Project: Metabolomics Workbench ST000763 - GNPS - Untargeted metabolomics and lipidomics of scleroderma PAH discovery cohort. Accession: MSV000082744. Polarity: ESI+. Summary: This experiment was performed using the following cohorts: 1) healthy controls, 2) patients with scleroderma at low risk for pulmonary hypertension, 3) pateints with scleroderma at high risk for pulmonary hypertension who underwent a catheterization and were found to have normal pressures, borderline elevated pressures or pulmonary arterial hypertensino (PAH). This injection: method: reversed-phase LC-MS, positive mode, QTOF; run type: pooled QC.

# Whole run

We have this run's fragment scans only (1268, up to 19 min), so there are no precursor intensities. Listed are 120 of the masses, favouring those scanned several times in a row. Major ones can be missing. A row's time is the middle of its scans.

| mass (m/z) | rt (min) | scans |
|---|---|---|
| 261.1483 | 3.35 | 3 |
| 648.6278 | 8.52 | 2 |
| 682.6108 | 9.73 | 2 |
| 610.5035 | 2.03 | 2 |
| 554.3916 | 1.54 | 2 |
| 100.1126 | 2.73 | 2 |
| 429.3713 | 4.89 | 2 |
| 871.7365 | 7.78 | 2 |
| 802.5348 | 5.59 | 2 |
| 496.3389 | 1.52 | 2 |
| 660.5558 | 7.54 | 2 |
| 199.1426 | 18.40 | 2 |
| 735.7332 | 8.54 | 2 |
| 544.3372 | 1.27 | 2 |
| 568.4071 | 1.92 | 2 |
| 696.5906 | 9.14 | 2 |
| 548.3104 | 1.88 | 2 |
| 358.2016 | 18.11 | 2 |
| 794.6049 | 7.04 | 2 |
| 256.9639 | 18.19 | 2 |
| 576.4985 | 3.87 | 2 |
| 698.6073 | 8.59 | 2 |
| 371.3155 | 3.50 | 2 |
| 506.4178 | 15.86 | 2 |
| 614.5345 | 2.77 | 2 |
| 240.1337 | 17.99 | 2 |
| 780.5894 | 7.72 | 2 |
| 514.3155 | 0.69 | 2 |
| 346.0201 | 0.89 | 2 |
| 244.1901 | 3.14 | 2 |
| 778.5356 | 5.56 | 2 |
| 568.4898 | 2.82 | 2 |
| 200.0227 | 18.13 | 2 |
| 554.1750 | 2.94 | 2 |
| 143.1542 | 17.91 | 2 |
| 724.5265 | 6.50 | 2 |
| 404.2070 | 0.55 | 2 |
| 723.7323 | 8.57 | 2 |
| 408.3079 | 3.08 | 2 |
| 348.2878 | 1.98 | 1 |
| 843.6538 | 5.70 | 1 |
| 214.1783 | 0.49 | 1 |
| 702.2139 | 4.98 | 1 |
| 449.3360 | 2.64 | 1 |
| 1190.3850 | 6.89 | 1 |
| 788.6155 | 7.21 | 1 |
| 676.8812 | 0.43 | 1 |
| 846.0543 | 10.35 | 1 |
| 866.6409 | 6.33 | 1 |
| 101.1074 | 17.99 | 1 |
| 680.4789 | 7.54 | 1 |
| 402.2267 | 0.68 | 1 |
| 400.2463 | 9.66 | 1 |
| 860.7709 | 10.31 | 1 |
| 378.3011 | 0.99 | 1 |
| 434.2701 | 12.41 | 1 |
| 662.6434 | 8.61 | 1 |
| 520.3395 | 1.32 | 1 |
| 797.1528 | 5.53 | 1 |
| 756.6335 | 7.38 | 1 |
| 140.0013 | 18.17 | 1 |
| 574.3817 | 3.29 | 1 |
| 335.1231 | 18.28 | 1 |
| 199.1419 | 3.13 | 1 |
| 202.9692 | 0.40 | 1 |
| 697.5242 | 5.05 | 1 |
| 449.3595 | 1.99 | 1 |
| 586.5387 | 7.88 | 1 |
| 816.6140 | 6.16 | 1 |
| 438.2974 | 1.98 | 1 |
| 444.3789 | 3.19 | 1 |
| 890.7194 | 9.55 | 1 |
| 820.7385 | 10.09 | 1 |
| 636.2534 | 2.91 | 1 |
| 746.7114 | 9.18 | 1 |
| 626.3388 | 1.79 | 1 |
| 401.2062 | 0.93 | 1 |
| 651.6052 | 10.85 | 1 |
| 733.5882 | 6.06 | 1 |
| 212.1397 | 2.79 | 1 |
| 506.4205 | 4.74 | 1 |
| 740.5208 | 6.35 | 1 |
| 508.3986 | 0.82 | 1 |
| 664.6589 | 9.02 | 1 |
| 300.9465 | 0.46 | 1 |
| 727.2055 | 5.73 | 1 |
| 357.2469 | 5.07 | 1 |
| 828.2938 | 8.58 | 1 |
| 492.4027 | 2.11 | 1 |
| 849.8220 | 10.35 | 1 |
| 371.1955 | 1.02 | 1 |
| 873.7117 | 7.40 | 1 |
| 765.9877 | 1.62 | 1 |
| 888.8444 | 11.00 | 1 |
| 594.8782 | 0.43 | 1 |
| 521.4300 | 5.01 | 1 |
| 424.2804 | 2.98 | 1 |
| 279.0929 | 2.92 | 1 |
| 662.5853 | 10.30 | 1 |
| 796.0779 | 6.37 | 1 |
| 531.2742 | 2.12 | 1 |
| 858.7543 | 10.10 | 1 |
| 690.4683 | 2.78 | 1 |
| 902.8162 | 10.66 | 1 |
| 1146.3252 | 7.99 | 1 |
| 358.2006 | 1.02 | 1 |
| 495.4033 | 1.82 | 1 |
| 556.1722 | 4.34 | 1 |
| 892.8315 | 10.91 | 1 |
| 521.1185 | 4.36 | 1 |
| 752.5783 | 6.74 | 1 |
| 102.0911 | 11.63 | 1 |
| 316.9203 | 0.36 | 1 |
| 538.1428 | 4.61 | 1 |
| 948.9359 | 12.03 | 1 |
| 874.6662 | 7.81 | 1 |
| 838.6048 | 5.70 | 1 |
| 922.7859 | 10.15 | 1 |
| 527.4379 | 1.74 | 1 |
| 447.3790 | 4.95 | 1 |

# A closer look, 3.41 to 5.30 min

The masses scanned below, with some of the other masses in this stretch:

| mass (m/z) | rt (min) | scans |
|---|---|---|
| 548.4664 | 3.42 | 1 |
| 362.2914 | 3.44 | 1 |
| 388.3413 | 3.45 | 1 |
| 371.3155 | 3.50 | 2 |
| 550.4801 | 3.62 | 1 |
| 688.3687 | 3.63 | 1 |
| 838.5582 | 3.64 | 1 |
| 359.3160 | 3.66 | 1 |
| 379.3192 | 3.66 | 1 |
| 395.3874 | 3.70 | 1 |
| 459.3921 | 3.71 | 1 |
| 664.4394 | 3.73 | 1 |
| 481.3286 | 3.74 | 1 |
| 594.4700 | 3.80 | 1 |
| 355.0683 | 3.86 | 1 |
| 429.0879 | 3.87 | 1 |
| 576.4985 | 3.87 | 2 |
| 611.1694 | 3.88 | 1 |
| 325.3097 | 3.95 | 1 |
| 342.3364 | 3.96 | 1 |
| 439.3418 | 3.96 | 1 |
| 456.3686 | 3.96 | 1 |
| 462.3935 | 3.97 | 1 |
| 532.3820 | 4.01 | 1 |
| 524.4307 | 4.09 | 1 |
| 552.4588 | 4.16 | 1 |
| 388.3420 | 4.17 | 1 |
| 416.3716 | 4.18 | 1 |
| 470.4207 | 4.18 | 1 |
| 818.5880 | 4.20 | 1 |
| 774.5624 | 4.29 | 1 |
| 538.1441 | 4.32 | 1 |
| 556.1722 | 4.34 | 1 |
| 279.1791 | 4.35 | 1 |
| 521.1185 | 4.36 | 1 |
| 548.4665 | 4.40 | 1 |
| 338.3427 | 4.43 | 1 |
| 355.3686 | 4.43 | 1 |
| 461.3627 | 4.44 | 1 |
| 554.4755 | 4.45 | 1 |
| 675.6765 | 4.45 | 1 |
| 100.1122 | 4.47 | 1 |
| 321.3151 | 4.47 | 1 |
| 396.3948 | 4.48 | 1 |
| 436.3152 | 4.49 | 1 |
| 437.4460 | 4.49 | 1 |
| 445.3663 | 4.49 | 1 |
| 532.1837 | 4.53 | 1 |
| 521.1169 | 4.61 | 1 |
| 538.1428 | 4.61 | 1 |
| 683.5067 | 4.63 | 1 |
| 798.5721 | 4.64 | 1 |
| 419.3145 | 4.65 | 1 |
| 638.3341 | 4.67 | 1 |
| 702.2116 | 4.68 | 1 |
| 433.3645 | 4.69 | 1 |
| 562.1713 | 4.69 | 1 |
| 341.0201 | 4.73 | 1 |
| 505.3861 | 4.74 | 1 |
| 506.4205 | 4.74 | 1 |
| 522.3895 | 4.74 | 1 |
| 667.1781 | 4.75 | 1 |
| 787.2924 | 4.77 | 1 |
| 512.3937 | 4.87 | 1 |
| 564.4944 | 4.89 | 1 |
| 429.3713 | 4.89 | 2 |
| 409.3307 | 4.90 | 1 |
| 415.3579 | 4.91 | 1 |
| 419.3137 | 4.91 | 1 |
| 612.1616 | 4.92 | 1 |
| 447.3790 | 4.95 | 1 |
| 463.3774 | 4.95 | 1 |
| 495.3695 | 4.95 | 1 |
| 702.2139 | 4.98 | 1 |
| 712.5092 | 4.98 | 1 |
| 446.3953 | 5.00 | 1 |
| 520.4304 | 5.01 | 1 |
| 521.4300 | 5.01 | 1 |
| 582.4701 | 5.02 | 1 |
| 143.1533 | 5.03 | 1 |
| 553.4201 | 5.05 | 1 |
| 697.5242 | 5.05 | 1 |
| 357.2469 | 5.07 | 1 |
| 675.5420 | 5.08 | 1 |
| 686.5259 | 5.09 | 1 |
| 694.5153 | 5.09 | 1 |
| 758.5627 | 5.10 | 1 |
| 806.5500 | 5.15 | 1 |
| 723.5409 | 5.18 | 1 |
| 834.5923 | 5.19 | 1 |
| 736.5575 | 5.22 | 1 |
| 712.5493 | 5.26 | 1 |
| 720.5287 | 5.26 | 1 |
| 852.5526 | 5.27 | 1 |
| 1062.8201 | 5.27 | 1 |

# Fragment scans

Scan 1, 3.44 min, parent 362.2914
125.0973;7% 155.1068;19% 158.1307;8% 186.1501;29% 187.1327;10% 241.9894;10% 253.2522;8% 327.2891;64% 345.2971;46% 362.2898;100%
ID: Low-mass fragments fit 125.0973 C8H13O+.

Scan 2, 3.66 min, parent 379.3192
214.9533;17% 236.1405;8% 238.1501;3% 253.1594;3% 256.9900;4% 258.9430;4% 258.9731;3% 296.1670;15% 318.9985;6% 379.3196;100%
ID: Best ion formula, uncertain: C22H44NaO3+. Another ion of the same compound would help confirm this.

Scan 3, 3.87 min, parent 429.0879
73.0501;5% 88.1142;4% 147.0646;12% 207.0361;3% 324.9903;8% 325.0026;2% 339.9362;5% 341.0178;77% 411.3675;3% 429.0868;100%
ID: Reads as siloxane background ion. Estimated probability 0.95.

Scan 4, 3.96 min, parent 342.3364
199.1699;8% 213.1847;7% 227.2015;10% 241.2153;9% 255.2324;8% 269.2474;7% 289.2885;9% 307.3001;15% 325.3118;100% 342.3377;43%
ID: Composition C21H44NO2+; not identified further. Estimated probability 0.99.
Candidates for C21H40O2 [M+NH4]+, with the chance of each:
10% 10-[(1R,2S)-2-octylcyclopropyl]decanoic acid, CCCCCCCCC1CC1CCCCCCCCCC(=O)O
90% other
Peak assignments:
199.1699: C12H23O2+
213.1847: C13H25O2+
227.2015: C14H27O2+
241.2153: C15H29O2+
255.2324: C16H31O2+
269.2474: C17H33O2+
289.2885: C21H37+
307.3001: C21H39O+
325.3118: C21H41O2+
342.3377: precursor

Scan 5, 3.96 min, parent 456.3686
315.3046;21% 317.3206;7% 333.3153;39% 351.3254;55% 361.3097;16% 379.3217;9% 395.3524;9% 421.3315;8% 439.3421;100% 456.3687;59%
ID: Ion C26H50NO5+, likely [M+NH4]+ of C26H46O5; structure open. Estimated probability 0.99. Likely class: Fatty Acyls.
Candidates for C26H46O5 [M+NH4]+, with the chance of each:
46% CCCCCCCCCCCCCCCCCC=C1CC(CO)(COC(C)=O)OC1=O
54% other
Peak assignments:
315.3046: C23H39+
317.3206: C23H41+
333.3153: C23H41O+
351.3254: C23H43O2+
361.3097: C24H41O2+
379.3217: C24H43O3+
395.3524: C25H47O3+
421.3315: C26H45O4+
439.3421: C26H47O5+
456.3687: precursor

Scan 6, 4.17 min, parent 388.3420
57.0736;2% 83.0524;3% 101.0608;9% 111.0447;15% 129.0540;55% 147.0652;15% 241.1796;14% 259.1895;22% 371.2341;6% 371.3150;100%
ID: Composition C22H46NO4+; not identified further. Estimated probability 1.00. Likely class: Fatty Acyls.
Peak assignments:
101.0608: C5H9O2+
111.0447: C6H7O2+
129.0540: C6H9O3+
147.0652: C6H11O4+
259.1895: C14H27O4+
371.3150: C22H43O4+

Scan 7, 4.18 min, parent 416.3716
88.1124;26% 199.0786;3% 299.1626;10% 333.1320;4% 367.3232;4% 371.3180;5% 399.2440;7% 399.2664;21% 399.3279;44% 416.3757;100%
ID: Best ion formula, uncertain: C24H50NO4+. A better scan would help confirm this.

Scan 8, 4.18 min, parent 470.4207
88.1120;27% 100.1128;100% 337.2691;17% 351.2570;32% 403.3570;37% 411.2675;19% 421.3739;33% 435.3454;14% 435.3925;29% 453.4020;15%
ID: Low-mass fragments fit 100.1128 C6H14N+, 88.1120 C5H14N+.

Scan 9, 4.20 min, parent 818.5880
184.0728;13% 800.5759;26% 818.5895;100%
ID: Ion C44H85NO10P+, likely [M+H]+ of C44H84NO10P; structure open. Estimated probability 0.74. Likely class: Glycerophospholipids. A better scan would help confirm this.
Peak assignments:
184.0728: C5H15NO4P+
800.5759: C44H83NO9P+
818.5895: precursor

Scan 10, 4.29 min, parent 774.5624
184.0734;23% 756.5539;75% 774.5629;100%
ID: Probably PC 34:2;O, C42H80NO9P, as [M+H]+. Estimated probability 0.75.
Peak assignments:
184.0734: C5H15NO4P+
756.5539: C42H79NO8P+
774.5629: precursor

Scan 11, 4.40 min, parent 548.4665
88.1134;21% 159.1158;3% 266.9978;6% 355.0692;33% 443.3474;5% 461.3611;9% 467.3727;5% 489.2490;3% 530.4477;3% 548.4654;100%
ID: Reads as siloxane background ion. Estimated probability 0.95.

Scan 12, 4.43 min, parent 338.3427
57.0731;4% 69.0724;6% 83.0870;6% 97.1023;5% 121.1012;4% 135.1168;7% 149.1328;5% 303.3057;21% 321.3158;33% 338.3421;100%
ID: Composition C22H44NO+; not identified further. Estimated probability 1.00. Likely class: Fatty Acyls.
Peak assignments:
97.1023: C7H13+
121.1012: C9H13+
135.1168: C10H15+
149.1328: C11H17+
303.3057: C22H39+
321.3158: C22H41O+
338.3421: precursor

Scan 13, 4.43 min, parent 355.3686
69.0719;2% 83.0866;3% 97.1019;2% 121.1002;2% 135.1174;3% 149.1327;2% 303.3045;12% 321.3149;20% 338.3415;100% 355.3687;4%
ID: Best ion formula, uncertain: C22H47N2O+. Estimated probability 0.81.
Peak assignments:
338.3415: C22H44NO+
355.3687: precursor

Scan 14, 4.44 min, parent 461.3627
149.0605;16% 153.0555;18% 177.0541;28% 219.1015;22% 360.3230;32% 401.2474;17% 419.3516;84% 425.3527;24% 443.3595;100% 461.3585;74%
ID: Losses from the precursor: C2H2O to 419.3516. Low-mass fragments fit 153.0555 C8H9O3+.

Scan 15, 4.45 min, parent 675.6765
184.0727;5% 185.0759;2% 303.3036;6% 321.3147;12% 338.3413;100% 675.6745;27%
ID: Composition C44H87N2O2+; not identified further. Estimated probability 0.98. Likely class: Fatty Acyls.
Peak assignments:
303.3036: C22H39+
321.3147: C22H41O+
338.3413: C22H44NO+
675.6745: precursor

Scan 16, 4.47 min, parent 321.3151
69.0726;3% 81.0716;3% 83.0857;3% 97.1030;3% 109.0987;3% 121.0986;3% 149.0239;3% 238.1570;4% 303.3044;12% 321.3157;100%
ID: Losses from the precursor: H2O to 303.3044. Low-mass fragments fit 83.0857 C6H11+.

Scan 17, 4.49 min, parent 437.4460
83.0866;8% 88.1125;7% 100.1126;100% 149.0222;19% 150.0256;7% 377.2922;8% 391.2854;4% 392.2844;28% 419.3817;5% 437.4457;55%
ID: Ion C28H57N2O+, likely [M+H]+ of C28H56N2O; structure open. Estimated probability 0.95.
Peak assignments:
83.0866: C6H11+
88.1125: C5H14N+
100.1126: C6H14N+
437.4457: precursor

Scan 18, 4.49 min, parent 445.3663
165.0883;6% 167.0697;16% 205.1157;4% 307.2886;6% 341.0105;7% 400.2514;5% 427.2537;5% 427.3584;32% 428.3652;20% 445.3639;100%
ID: Losses from the precursor: H2O to 427.3584. Ranked ion formulas (unconfirmed): C29H49O3+, score 0.92. Under C29H49O3+: assigned product ions: 427.3584 C29H47O2+, 167.0697 C9H11O3+.

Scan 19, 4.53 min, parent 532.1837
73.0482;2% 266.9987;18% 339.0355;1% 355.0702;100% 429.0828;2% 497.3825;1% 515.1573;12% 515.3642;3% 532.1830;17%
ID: Reads as siloxane background ion. Estimated probability 0.95.

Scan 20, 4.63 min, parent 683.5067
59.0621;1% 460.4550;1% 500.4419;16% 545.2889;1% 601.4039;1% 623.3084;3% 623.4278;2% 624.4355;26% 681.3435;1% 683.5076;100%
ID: Ion C36H73N2NaO6P+, likely [M+Na]+ of C36H73N2O6P; structure open. Estimated probability 0.94. Likely class: Sphingolipids.
Peak assignments:
624.4355: C33H64NNaO6P+
683.5076: precursor

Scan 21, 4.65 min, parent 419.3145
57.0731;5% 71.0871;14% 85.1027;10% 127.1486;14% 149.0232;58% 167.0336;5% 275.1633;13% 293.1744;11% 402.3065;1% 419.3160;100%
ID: Likely Diisononyl phthalate, CC(C)CCCCCCOC(=O)c1ccccc1C(=O)OCCCCCCC(C)C or a close isomer (C26H42O4, [M+H]+). Estimated probability 0.76. Likely class: Benzene and substituted derivatives.
Peak assignments:
127.1486: C9H19+
149.0232: C8H5O3+
167.0336: C8H7O4+
275.1633: C17H23O3+
293.1744: C17H25O4+
419.3160: precursor

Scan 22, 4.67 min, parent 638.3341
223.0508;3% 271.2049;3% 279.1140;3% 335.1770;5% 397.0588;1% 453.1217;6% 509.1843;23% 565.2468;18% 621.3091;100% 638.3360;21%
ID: Best ion formula, uncertain: C33H54NO7P2+. Estimated probability 0.59.
Candidates for C33H50O7P2 [M+NH4]+, with the chance of each:
39% CC(C)(C)c1ccc(OP2OCC3(CO2)COP(=O)(Oc2ccc(C(C)(C)C)cc2C(C)(C)C)OC3)c(C(C)(C)C)c1
61% other
Peak assignments:
453.1217: C21H27O7P2+
509.1843: C25H35O7P2+
565.2468: C29H43O7P2+
621.3091: C33H51O7P2+
638.3360: precursor

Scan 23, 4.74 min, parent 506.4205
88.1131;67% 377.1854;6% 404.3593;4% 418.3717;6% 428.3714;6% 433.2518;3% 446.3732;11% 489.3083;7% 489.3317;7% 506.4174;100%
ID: Ranked ion formulas (unconfirmed): C31H56NO4+, score 0.57. Under C31H56NO4+: assigned ions: 428.3714 C25H50NO4+, 88.1131 C5H14N+.

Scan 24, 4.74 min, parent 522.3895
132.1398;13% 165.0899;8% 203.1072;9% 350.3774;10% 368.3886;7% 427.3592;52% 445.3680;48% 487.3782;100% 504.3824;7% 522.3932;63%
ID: A weak lead: LPE O-22:1, C27H56NO6P, [M+H]+. A better scan would help confirm this. Estimated probability 0.74.
Peak assignments:
203.1072: C13H15O2+
350.3774: C24H48N+
368.3886: C24H50NO+
504.3824: C27H55NO5P+
522.3932: precursor

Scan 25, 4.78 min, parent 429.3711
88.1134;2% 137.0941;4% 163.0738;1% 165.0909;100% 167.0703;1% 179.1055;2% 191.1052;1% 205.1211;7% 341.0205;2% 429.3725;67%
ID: Composition C29H49O2+; not identified further. A better scan would help confirm this. Estimated probability 0.96.
Peak assignments:
165.0909: C10H13O2+
429.3725: precursor

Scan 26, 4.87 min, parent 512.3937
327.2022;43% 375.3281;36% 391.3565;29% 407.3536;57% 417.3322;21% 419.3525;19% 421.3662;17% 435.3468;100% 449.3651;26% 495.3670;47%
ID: Best ion formula, uncertain: C29H54NO6+. Estimated probability 0.69.
Peak assignments:
375.3281: C25H43O2+
391.3565: C26H47O2+
407.3536: C26H47O3+
419.3525: C27H47O3+
421.3662: C27H49O3+
435.3468: C27H47O4+
449.3651: C28H49O4+
495.3670: C29H51O6+

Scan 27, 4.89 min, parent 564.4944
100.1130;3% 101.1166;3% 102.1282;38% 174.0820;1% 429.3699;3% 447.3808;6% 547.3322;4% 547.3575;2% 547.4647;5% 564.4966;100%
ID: Low-mass fragments fit 102.1282 C6H16N+, 100.1130 C6H14N+.

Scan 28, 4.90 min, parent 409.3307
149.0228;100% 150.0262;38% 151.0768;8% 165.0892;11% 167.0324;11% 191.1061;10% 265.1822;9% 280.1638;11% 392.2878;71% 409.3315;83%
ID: Best ion formula, uncertain: C25H45O4+. A better scan would help confirm this.

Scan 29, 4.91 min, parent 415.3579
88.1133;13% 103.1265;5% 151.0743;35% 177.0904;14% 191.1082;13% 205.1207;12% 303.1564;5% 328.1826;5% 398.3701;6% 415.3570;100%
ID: Best ion formula, uncertain: C28H47O2+. A better scan would help confirm this.

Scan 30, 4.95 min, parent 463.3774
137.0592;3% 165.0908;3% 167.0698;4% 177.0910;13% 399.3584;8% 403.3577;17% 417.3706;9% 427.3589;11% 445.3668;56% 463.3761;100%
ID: Ion C29H51O4+, likely [M+H]+ of C29H50O4; structure open. Estimated probability 0.85.
Candidates for C29H50O4 [M+H]+, with the chance of each:
12% CC1=C(C)C(=O)C2(CCC(C)(O)CCCC(C)CCCC(C)CCCC(C)C)OC2(C)C1=O
11% Alpha-Tocospiro A, CC(=O)C1(O)C(C)=C(C)C(=O)C12CCC(C)(CCCC(C)CCCC(C)CCCC(C)C)O2
11% CC1=C(CCC(C)(O)CCCC(C)CCCC(C)CCCC(C)C)C(=O)C2(C)OC2(C)C1=O
5% CC(=O)C12OC(C)(CCCC(C)CCCC(C)CCCC(C)C)CCC1(O)C(=O)C(C)=C2C
3% CC1=C2CCC(C)(CCCC(C)CCCC(C)CCCC(C)C)OC23OC3(C)C(C)(O)C1=O
58% other
Peak assignments:
137.0592: C8H9O2+
165.0908: C10H13O2+
167.0698: C9H11O3+
177.0910: C11H13O2+
403.3577: C27H47O2+
417.3706: C28H49O2+
427.3589: C29H47O2+
445.3668: C29H49O3+
463.3761: precursor

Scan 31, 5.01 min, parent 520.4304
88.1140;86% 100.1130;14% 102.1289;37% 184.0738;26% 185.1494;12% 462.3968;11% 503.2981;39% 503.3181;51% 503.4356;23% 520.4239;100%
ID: Low-mass fragments fit 100.1130 C6H14N+.

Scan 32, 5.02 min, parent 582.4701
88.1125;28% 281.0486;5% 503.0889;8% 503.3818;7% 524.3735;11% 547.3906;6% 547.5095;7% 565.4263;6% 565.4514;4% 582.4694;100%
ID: Low-mass fragments fit 88.1125 C5H14N+.

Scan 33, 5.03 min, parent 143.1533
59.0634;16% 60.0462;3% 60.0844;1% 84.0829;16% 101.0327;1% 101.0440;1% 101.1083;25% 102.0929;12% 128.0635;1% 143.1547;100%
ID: Best ion formula, uncertain: C8H19N2+. The call may need more than this one scan.

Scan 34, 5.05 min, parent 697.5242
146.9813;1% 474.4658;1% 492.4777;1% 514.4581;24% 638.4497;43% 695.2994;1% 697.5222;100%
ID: [M+Na]+ of SM 32:1;O2, C37H75N2O6P. Estimated probability 0.96.
Peak assignments:
514.4581: C32H61NNaO2+
638.4497: C34H66NNaO6P+
697.5222: precursor

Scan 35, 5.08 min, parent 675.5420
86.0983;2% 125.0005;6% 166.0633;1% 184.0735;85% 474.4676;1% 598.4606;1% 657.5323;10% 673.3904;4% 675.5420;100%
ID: Appears at about the same time as scan 34, and the two masses fit one molecule, C37H75N2O6P, as [M+Na]+ there and [M+H]+ here. Fragments are those of a sphingomyelin. Mass fits SM 32:1;O2, C37H75N2O6P, as [M+H]+.
Peak assignments:
125.0005: C2H6O4P+
184.0735: C5H15NO4P+
657.5323: C37H74N2O5P+
675.5420: precursor

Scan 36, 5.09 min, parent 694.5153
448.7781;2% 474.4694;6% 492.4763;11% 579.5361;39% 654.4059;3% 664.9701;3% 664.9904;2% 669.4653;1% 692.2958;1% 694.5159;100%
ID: Ranked ion formulas (unconfirmed): C40H73NO6P+, score 0.25.

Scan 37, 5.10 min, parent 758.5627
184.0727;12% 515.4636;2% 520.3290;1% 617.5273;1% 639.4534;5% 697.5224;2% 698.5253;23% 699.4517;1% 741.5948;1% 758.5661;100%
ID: [M+H]+ of PC 34:2, C42H80NO8P. Estimated probability 0.97.
Peak assignments:
184.0727: C5H15NO4P+
698.5253: C40H75O7P+•
758.5661: precursor

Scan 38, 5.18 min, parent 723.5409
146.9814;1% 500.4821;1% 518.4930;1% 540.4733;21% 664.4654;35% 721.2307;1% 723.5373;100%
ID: A weak lead: SM 34:2;O2, C39H77N2O6P, [M+Na]+. Estimated probability 0.55.
Peak assignments:
664.4654: C36H68NNaO6P+
723.5373: precursor

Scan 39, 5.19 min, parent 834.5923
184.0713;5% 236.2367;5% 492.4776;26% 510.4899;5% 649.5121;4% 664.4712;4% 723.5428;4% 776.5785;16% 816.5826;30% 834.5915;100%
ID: Ion C44H84NO13+, likely [M+H]+ of C44H83NO13; structure open. Estimated probability 0.96. Likely class: Sphingolipids.
Peak assignments:
236.2367: C16H30N+
492.4776: C32H62NO2+
510.4899: C32H64NO3+
723.5428: C42H75O9+
816.5826: C44H82NO12+
834.5915: precursor

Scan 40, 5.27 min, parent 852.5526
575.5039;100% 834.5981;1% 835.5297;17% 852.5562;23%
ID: Ion C43H83NO13P+, likely [M+NH4]+ of C43H79O13P; structure open. Estimated probability 0.97. Likely class: Glycerophospholipids.
Peak assignments:
575.5039: C37H67O4+
835.5297: C43H80O13P+
852.5562: precursor

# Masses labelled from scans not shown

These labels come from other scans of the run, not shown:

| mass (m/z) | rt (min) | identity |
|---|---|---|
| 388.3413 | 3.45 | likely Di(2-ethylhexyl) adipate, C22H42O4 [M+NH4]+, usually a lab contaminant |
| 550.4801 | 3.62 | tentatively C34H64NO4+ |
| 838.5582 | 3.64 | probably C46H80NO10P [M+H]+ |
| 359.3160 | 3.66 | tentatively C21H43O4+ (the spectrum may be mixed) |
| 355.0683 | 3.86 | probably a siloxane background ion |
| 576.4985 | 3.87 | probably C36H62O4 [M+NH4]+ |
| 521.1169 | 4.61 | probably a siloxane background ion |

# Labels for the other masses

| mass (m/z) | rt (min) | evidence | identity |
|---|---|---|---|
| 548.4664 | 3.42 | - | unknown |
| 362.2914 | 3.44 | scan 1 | unknown |
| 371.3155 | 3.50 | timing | probably [M+H]+ of the molecule that gives 388.3413 (likely Di(2-ethylhexyl) adipate), usually a lab contaminant |
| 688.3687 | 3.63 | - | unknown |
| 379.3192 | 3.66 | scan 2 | tentatively C22H44NaO3+ |
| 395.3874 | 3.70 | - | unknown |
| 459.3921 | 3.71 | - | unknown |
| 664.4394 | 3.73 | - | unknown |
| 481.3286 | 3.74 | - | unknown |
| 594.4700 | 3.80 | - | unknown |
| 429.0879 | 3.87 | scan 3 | probably a siloxane background ion |
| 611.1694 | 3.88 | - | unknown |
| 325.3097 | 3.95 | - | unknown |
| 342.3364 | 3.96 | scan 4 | C21H44NO2+ |
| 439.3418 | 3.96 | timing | probably [M+H]+ of the molecule that gives 456.3686 (C26H46O5) |
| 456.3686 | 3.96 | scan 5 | probably C26H46O5 [M+NH4]+ |
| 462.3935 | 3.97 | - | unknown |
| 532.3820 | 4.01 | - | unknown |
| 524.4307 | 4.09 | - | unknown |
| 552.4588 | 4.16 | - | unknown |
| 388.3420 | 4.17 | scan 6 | C22H46NO4+ |
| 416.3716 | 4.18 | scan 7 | tentatively C24H50NO4+ |
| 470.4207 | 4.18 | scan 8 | unknown |
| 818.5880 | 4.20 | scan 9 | probably C44H84NO10P [M+H]+ |
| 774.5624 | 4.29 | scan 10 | likely PC 34:2;O, C42H80NO9P [M+H]+ |
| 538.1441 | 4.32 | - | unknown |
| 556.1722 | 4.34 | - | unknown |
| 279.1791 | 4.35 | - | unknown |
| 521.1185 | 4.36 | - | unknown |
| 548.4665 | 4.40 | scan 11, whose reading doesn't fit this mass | unknown |
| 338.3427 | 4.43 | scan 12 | C22H44NO+ |
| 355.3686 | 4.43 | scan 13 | tentatively C22H47N2O+ |
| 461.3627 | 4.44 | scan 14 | unknown |
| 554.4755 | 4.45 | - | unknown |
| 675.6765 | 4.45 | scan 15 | C44H87N2O2+ |
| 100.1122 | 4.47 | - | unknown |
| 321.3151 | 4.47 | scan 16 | unknown |
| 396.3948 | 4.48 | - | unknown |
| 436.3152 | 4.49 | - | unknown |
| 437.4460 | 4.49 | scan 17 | probably C28H56N2O [M+H]+ |
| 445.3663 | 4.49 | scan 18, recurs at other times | unknown (perhaps background, or a peak's tail) |
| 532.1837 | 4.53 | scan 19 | probably a siloxane background ion |
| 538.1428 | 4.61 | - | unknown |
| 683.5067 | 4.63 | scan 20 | probably C36H73N2O6P [M+Na]+ |
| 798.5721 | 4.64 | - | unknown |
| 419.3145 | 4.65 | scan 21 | likely Diisononyl phthalate or an isomer, C26H42O4 [M+H]+, usually a lab contaminant |
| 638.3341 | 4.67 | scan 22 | tentatively C33H54NO7P2+ |
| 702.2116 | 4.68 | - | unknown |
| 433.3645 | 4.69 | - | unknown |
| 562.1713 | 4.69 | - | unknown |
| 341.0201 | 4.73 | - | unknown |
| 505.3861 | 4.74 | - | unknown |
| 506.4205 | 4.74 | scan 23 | unknown |
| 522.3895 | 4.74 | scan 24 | tentatively LPE O-22:1, C27H56NO6P [M+H]+ |
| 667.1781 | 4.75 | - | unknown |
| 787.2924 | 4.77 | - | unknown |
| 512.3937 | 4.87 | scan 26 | tentatively C29H54NO6+ |
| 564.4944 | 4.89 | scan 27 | unknown |
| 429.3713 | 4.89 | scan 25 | probably C29H49O2+ |
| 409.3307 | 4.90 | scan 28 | tentatively C25H45O4+ |
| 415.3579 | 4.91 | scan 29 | tentatively C28H47O2+ |
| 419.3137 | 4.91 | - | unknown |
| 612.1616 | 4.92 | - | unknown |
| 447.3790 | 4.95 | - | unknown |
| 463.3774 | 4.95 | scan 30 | probably C29H50O4 [M+H]+ |
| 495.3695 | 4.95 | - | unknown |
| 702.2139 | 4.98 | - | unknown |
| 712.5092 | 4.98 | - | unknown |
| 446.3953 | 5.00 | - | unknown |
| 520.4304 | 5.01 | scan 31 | unknown |
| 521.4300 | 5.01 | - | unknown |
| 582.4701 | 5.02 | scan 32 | unknown |
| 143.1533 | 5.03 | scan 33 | tentatively C8H19N2+ |
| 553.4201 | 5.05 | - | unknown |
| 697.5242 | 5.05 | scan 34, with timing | probably [M+Na]+ of the molecule that gives 675.5420 (SM 32:1;O2) |
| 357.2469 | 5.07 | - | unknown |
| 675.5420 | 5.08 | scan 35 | SM 32:1;O2, C37H75N2O6P [M+H]+ |
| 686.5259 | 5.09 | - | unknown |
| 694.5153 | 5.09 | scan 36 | unknown |
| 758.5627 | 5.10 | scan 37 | PC 34:2, C42H80NO8P [M+H]+ |
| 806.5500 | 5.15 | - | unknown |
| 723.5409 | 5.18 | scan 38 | tentatively SM 34:2;O2, C39H77N2O6P [M+Na]+ |
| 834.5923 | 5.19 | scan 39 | probably C44H83NO13 [M+H]+ |
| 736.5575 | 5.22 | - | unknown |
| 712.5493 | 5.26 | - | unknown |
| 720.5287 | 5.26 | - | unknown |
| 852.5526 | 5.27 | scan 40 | probably C43H79O13P [M+NH4]+ |
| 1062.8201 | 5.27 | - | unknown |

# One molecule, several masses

- At 3.45 min, 2 masses probably come from one molecule, likely Di(2-ethylhexyl) adipate (C22H42O4), usually a lab contaminant: 388.3413 [M+NH4]+ and 371.3155 [M+H]+.
- At 3.96 min, 2 masses probably come from one molecule, C26H46O5: 456.3686 [M+NH4]+ and 439.3418 [M+H]+.
- At 5.08 min, 2 masses probably come from one molecule, SM 32:1;O2 (C37H75N2O6P): 675.5420 [M+H]+ and 697.5242 [M+Na]+.